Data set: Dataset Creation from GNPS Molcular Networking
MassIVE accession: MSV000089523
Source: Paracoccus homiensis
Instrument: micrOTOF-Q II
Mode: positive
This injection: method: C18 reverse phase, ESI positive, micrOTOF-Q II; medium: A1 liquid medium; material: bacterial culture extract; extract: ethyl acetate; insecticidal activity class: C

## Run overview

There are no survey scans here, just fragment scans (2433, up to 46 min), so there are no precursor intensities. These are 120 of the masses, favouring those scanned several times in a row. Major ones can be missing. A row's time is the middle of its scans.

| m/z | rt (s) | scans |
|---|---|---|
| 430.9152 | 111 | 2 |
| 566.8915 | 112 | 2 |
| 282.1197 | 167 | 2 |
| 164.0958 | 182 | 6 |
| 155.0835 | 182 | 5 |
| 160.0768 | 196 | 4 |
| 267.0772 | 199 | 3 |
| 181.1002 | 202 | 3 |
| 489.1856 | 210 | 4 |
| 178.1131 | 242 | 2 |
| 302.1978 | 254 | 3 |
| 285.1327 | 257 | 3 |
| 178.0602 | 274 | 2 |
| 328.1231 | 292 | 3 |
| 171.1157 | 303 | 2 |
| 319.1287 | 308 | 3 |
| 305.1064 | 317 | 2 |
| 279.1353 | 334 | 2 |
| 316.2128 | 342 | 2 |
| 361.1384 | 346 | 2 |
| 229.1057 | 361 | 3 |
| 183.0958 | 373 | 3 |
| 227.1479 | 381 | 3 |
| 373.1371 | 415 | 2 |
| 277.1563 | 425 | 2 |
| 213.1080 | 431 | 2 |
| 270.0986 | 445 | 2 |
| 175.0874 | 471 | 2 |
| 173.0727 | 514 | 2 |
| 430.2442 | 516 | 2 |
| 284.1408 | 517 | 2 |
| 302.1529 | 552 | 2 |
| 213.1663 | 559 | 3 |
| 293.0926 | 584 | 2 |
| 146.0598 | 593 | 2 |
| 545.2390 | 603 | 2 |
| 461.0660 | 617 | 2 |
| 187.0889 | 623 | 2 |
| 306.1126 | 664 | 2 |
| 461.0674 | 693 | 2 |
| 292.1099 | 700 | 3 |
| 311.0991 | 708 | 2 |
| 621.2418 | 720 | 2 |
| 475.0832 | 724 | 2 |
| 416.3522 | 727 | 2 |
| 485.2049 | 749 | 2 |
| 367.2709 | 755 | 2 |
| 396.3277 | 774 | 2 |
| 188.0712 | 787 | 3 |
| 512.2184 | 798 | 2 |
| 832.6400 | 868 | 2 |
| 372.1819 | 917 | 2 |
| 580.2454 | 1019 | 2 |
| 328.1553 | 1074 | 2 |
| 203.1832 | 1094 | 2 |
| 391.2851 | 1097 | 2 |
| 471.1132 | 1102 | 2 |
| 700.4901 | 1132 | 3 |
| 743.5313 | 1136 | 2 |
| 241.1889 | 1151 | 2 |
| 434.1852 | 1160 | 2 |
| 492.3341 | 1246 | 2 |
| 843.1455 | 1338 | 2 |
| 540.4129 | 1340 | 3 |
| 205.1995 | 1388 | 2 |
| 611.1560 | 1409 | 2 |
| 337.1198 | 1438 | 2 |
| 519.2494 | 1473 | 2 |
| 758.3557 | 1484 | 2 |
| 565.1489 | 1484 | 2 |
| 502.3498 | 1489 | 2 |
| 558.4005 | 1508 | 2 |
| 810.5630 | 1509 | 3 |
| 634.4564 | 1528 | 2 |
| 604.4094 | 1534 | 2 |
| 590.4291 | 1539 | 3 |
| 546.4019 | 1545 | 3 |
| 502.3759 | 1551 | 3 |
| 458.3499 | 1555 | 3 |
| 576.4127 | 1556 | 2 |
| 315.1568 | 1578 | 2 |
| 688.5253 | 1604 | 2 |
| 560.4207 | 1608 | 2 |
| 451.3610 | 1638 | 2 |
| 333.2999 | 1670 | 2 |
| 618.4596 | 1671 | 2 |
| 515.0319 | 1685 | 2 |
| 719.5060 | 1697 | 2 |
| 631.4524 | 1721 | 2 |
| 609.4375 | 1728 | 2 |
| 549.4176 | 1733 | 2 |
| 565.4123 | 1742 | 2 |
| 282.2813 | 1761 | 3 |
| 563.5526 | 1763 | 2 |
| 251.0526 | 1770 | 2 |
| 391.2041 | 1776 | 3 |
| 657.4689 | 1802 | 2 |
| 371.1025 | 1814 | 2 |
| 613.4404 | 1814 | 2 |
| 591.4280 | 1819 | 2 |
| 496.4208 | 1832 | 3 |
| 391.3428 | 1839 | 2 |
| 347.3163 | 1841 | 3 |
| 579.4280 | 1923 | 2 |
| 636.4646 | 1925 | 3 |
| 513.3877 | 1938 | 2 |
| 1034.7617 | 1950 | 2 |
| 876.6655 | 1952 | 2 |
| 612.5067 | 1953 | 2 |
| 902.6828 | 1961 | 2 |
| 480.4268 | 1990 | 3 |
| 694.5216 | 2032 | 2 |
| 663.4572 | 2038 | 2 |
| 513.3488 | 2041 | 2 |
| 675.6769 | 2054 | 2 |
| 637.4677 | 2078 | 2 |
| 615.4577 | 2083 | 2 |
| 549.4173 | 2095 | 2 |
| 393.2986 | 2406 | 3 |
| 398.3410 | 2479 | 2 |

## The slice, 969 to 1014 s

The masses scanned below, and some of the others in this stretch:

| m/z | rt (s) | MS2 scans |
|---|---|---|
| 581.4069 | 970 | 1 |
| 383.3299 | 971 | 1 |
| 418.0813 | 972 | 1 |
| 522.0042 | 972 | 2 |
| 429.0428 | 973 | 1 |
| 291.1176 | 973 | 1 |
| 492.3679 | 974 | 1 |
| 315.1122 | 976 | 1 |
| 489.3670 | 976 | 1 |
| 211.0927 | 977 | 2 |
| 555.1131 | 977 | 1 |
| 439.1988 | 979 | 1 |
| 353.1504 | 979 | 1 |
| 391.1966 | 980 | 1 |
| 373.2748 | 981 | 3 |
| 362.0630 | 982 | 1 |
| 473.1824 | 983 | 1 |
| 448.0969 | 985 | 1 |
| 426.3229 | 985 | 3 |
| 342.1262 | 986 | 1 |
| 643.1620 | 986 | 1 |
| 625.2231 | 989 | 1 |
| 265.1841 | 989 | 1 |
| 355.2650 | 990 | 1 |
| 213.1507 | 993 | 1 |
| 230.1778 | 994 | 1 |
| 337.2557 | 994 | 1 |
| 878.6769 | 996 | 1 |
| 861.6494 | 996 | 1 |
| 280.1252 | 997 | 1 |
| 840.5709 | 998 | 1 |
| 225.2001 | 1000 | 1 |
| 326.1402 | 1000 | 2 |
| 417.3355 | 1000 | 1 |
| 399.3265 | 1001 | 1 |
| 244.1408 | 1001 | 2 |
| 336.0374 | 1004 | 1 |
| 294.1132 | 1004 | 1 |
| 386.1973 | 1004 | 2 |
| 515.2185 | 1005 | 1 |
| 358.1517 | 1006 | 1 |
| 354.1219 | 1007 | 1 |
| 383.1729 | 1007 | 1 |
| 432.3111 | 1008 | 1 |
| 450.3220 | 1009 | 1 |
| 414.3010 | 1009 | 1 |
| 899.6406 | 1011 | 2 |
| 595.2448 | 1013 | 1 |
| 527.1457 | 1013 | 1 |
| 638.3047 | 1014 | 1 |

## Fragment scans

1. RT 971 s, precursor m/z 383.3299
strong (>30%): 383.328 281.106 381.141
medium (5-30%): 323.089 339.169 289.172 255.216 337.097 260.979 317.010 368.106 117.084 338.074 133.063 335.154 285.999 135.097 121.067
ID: Ion formula probably C27H43O+. Another ion of the same compound would help confirm this. Some main peaks are unassigned, so the spectrum may be mixed.

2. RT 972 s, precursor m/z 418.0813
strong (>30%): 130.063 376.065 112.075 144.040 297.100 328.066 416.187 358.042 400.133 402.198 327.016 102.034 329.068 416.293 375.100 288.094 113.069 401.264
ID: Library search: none. No confident formula. Precursor loses C3H9NO2 to 327.016. Fragments with one fitting formula: 102.034 C7H4N+.

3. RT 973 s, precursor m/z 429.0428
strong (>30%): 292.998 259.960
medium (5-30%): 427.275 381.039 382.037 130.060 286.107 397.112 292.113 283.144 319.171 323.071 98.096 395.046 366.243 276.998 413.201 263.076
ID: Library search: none. No confident formula. Precursor loses CH4S to 381.039. Fragments with one fitting formula: 98.096 C6H12N+.

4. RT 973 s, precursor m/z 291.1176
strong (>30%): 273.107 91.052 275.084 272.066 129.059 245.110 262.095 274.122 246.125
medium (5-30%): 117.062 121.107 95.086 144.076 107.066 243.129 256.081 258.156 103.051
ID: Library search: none. No confident formula. Precursor loses CH2O2 to 245.110. Fragments with one fitting formula: 95.086 C7H11+.

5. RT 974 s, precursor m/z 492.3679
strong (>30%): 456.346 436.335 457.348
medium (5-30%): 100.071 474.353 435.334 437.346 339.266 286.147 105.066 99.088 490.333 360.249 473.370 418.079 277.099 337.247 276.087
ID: Composition C29H50NO5+; not identified further.

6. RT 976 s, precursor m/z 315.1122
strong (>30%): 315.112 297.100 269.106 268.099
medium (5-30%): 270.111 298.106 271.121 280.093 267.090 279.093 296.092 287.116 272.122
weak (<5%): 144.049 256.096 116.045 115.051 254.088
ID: Reads as metal adduct ion. Confidence 0.52.

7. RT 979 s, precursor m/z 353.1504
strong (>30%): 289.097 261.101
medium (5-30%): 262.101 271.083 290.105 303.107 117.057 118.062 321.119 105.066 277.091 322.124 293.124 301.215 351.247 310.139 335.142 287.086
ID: Likely formula C20H20N2O4 ([M+H]+, ion C20H21N2O4+). Confidence 0.94.
Peak formulas, by exact mass: 290.105 C18H14N2O2+•; 289.097 C18H13N2O2+; 271.083 C15H13NO4+•; 261.101 C17H13N2O+ (loss of C3H8O3); 117.057 C8H7N+•; 105.066 C3H9N2O2+

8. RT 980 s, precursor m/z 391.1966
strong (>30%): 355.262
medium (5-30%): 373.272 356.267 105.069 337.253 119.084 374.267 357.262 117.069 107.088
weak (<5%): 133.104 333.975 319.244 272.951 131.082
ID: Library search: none. No confident formula. Fragments with one fitting formula: 117.069 C9H9+, 105.069 C8H9+.

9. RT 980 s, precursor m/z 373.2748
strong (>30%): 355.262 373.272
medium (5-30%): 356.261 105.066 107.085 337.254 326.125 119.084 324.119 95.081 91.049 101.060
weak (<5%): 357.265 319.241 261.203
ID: Likely formula C24H36O3 ([M+H]+, ion C24H37O3+). Confidence 0.80.
Peak formulas, by exact mass: 373.272 C24H37O3+ (precursor); 355.262 C24H35O2+ (loss of H2O); 319.241 C24H31+ (loss of 3 H2O); 119.084 C9H11+; 107.085 C8H11+; 101.060 C5H9O2+

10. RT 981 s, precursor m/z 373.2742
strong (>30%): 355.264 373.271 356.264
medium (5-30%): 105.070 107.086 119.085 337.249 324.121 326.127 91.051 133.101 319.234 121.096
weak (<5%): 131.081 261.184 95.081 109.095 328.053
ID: Composition C24H37O3+; not identified further. Confidence 0.99. Class: Steroids and steroid derivatives.
Peak formulas, by exact mass: 373.271 C24H37O3+ (precursor); 355.264 C24H35O2+ (loss of H2O); 337.249 C24H33O+ (loss of 2 H2O); 261.184 C17H25O2+; 133.101 C10H13+; 119.085 C9H11+; 107.086 C8H11+; 105.070 C8H9+

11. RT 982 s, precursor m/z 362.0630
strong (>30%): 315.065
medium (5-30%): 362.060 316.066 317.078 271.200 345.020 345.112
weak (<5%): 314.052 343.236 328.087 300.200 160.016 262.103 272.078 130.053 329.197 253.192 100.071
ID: Level 4: C16H13FN3O4S+.

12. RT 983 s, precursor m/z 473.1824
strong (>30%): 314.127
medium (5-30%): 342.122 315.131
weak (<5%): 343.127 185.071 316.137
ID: Likely formula C26H24N4O5 ([M+H]+, ion C26H25N4O5+). Confidence 0.96. Class: Carboxylic acids and derivatives.
Peak formulas, by exact mass: 342.122 C21H16N3O2+; 314.127 C20H16N3O+

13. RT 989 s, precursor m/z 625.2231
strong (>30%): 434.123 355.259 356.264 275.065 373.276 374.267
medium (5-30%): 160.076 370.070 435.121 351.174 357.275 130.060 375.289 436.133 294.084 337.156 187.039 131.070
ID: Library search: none. No confident formula. Fragments with one fitting formula: 131.070 C6H11O3+.

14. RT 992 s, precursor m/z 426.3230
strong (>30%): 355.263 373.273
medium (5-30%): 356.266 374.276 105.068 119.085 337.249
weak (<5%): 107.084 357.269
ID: Putatively cholic acid (C24H40O5, [M+NH4]+): CC(CCC(=O)O)C1CCC2C3C(O)CC4CC(O)CCC4(C)C3CC(O)C12C. Belongs to Steroids and steroid derivatives.
Peak formulas, by exact mass: 373.273 C24H37O3+ (loss of 2 H2O + NH3); 355.263 C24H35O2+; 337.249 C24H33O+; 119.085 C9H11+; 105.068 C8H9+

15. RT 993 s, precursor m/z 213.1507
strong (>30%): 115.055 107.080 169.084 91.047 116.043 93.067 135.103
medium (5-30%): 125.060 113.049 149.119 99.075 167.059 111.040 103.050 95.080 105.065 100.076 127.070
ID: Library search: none. No confident formula. Precursor loses C6H6 to 135.103.

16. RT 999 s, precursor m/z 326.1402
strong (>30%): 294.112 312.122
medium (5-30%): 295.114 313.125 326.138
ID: Likely formula C19H19NO4 ([M+H]+, ion C19H20NO4+). Confidence 0.84.
Peak formulas, by exact mass: 326.138 C19H20NO4+ (precursor); 312.122 C18H18NO4+ (loss of CH2); 294.112 C18H16NO3+ (loss of CH4O)

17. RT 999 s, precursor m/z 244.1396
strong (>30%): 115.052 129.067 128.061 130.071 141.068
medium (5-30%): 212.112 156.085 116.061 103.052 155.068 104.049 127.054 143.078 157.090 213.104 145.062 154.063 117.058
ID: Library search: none. No confident formula. Precursor loses CH4O to 212.112. Fragments with one fitting formula: 104.049 C7H6N+.

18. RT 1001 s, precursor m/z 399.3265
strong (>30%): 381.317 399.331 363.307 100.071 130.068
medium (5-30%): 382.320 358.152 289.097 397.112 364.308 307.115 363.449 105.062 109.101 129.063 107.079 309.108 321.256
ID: Composition C27H43O2+; not identified further.

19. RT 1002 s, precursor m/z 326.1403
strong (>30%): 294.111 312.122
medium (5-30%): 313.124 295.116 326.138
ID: Likely formula C19H19NO4 ([M+H]+, ion C19H20NO4+). Confidence 0.84.
Peak formulas, by exact mass: 326.138 C19H20NO4+ (precursor); 312.122 C18H18NO4+ (loss of CH2); 294.111 C18H16NO3+ (loss of CH4O)

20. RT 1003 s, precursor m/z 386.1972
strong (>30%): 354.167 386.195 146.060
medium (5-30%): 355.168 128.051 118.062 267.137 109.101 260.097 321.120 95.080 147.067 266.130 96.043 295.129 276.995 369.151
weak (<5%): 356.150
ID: Ion formula probably C22H28NO5+. Confidence 0.57.
Peak formulas, by exact mass: 386.195 C22H28NO5+ (precursor); 354.167 C21H24NO4+ (loss of CH4O); 267.137 C18H19O2+; 146.060 C9H8NO+; 109.101 C8H13+

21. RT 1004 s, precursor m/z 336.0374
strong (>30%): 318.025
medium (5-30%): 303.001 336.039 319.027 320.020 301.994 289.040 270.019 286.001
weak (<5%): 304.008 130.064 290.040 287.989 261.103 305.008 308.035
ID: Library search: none. Candidate ion formulas, none certain: C15H14NO4S2+ 0.18. Precursor loses H2O to 318.025.

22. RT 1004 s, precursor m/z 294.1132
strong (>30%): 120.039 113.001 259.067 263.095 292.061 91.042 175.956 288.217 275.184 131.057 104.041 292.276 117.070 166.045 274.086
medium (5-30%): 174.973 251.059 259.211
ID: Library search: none. No confident formula. Fragments with one fitting formula: 117.070 C9H9+.

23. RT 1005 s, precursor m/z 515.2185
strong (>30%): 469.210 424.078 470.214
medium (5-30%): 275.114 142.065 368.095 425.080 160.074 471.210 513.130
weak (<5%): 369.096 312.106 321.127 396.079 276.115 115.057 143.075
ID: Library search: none. No confident formula. Precursor loses CH2O2 to 469.210. Fragments with one fitting formula: 142.065 C10H8N+.

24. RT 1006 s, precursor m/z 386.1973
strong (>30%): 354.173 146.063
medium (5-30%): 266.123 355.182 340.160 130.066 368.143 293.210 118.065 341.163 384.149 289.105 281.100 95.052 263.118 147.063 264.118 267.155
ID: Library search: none. No confident formula. Fragments with one fitting formula: 118.065 C8H8N+.

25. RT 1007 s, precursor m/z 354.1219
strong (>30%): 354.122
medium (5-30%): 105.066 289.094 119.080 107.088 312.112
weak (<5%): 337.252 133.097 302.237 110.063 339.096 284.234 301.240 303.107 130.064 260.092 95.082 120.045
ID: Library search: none. No confident formula. Fragments with one fitting formula: 130.064 C9H8N+, 119.080 C4H11N2O2+.

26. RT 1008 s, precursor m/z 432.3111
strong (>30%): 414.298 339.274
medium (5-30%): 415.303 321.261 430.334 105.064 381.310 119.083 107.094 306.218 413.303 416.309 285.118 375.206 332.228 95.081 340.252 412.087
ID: Composition C26H42NO4+; not identified further. Confidence 0.99.
Peak formulas, by exact mass: 414.298 C26H40NO3+ (loss of H2O)

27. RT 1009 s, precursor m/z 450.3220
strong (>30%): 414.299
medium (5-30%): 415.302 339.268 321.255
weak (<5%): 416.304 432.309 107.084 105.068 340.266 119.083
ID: Composition C26H44NO5+; not identified further. Confidence 1.00. Class: Steroids and steroid derivatives. May be an in-source fragment.
Peak formulas, by exact mass: 432.309 C26H42NO4+ (loss of H2O); 414.299 C26H40NO3+ (loss of 2 H2O); 339.268 C24H35O+; 321.255 C24H33+

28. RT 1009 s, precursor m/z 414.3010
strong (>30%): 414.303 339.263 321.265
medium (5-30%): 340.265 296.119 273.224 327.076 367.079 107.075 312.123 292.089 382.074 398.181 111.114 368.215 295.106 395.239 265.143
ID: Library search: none. No confident formula.

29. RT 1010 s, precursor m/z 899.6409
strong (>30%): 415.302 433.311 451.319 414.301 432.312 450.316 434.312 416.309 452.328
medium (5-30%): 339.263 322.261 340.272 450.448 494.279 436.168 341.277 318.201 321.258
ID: Composition C52H87N2O10+; not identified further. Confidence 1.00. Class: Steroids and steroid derivatives.
Peak formulas, by exact mass: 452.328 C33H42N+; 451.319 C30H43O3+; 433.311 C23H45O7+; 432.312 C29H40N2O+•; 415.302 C23H43O6+; 341.277 C19H37N2O3+; 339.263 C19H35N2O3+; 322.261 C19H34N2O2+•; 321.258 C24H33+

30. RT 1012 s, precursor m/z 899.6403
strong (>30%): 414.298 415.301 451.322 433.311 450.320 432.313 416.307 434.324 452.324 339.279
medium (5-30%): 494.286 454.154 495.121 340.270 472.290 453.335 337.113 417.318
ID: Composition C52H87N2O10+; not identified further. Confidence 1.00. Class: Steroids and steroid derivatives.
Peak formulas, by exact mass: 494.286 C30H40NO5+; 472.290 C24H42NO8+; 453.335 C30H45O3+; 450.320 C26H44NO5+; 434.324 C26H44NO4+; 432.313 C29H40N2O+•; 417.318 C23H45O6+; 416.307 C30H40O+•; 415.301 C23H43O6+; 414.298 C26H40NO3+; 339.279 C23H35N2+; 337.113 C13H21O10+

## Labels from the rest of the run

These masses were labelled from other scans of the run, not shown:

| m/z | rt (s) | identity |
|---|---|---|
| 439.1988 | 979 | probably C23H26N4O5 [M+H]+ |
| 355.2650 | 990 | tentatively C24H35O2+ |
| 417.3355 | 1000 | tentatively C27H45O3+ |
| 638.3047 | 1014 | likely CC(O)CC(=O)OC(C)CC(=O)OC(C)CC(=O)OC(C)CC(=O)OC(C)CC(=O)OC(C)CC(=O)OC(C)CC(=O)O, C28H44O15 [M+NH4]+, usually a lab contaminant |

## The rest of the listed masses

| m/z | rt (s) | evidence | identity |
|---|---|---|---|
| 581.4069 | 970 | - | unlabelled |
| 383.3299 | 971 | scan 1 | tentatively C27H43O+ (the spectrum may be mixed) |
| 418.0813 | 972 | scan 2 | unlabelled |
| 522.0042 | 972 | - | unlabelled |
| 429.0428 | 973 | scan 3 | unlabelled |
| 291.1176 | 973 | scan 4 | unlabelled |
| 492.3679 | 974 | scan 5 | probably C29H50NO5+ |
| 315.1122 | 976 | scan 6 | probably a metal adduct ion |
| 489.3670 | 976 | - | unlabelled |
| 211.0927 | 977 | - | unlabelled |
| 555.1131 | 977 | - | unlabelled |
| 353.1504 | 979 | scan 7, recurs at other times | probably C20H20N2O4 [M+H]+ (perhaps background, or a peak's tail) |
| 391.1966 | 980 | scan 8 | unlabelled |
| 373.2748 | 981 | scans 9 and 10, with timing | probably [M+H-2H2O]+ of the molecule that gives 426.3229 (putatively cholic acid) |
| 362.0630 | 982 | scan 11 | C16H13FN3O4S+ |
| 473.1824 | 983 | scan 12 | probably C26H24N4O5 [M+H]+ |
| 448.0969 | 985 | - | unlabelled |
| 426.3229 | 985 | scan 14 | putatively cholic acid, C24H40O5 [M+NH4]+ |
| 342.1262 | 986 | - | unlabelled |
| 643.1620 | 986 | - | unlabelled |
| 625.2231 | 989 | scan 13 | unlabelled |
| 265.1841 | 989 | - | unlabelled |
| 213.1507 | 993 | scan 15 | unlabelled |
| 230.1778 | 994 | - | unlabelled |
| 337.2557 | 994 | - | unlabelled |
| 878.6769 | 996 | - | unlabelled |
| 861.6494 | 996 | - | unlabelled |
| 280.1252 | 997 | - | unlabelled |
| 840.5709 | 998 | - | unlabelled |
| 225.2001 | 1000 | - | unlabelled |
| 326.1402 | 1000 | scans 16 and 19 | probably C19H19NO4 [M+H]+ |
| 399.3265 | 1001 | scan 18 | probably C27H43O2+ |
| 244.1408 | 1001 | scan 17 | unlabelled |
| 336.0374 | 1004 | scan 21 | unlabelled |
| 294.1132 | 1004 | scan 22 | unlabelled |
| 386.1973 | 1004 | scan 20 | tentatively C22H28NO5+ |
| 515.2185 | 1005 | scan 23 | unlabelled |
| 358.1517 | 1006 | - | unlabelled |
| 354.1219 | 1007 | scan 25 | unlabelled |
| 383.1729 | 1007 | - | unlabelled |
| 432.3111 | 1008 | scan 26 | C26H42NO4+ |
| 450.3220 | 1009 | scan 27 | C26H44NO5+ |
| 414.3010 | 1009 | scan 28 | unlabelled |
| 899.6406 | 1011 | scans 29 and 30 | C52H87N2O10+ |
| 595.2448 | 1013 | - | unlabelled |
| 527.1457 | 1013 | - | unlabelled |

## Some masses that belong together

- At 985 s, 2 masses probably come from one molecule, putatively cholic acid (C24H40O5): 426.3229 [M+NH4]+ and 373.2748 [M+H-2H2O]+.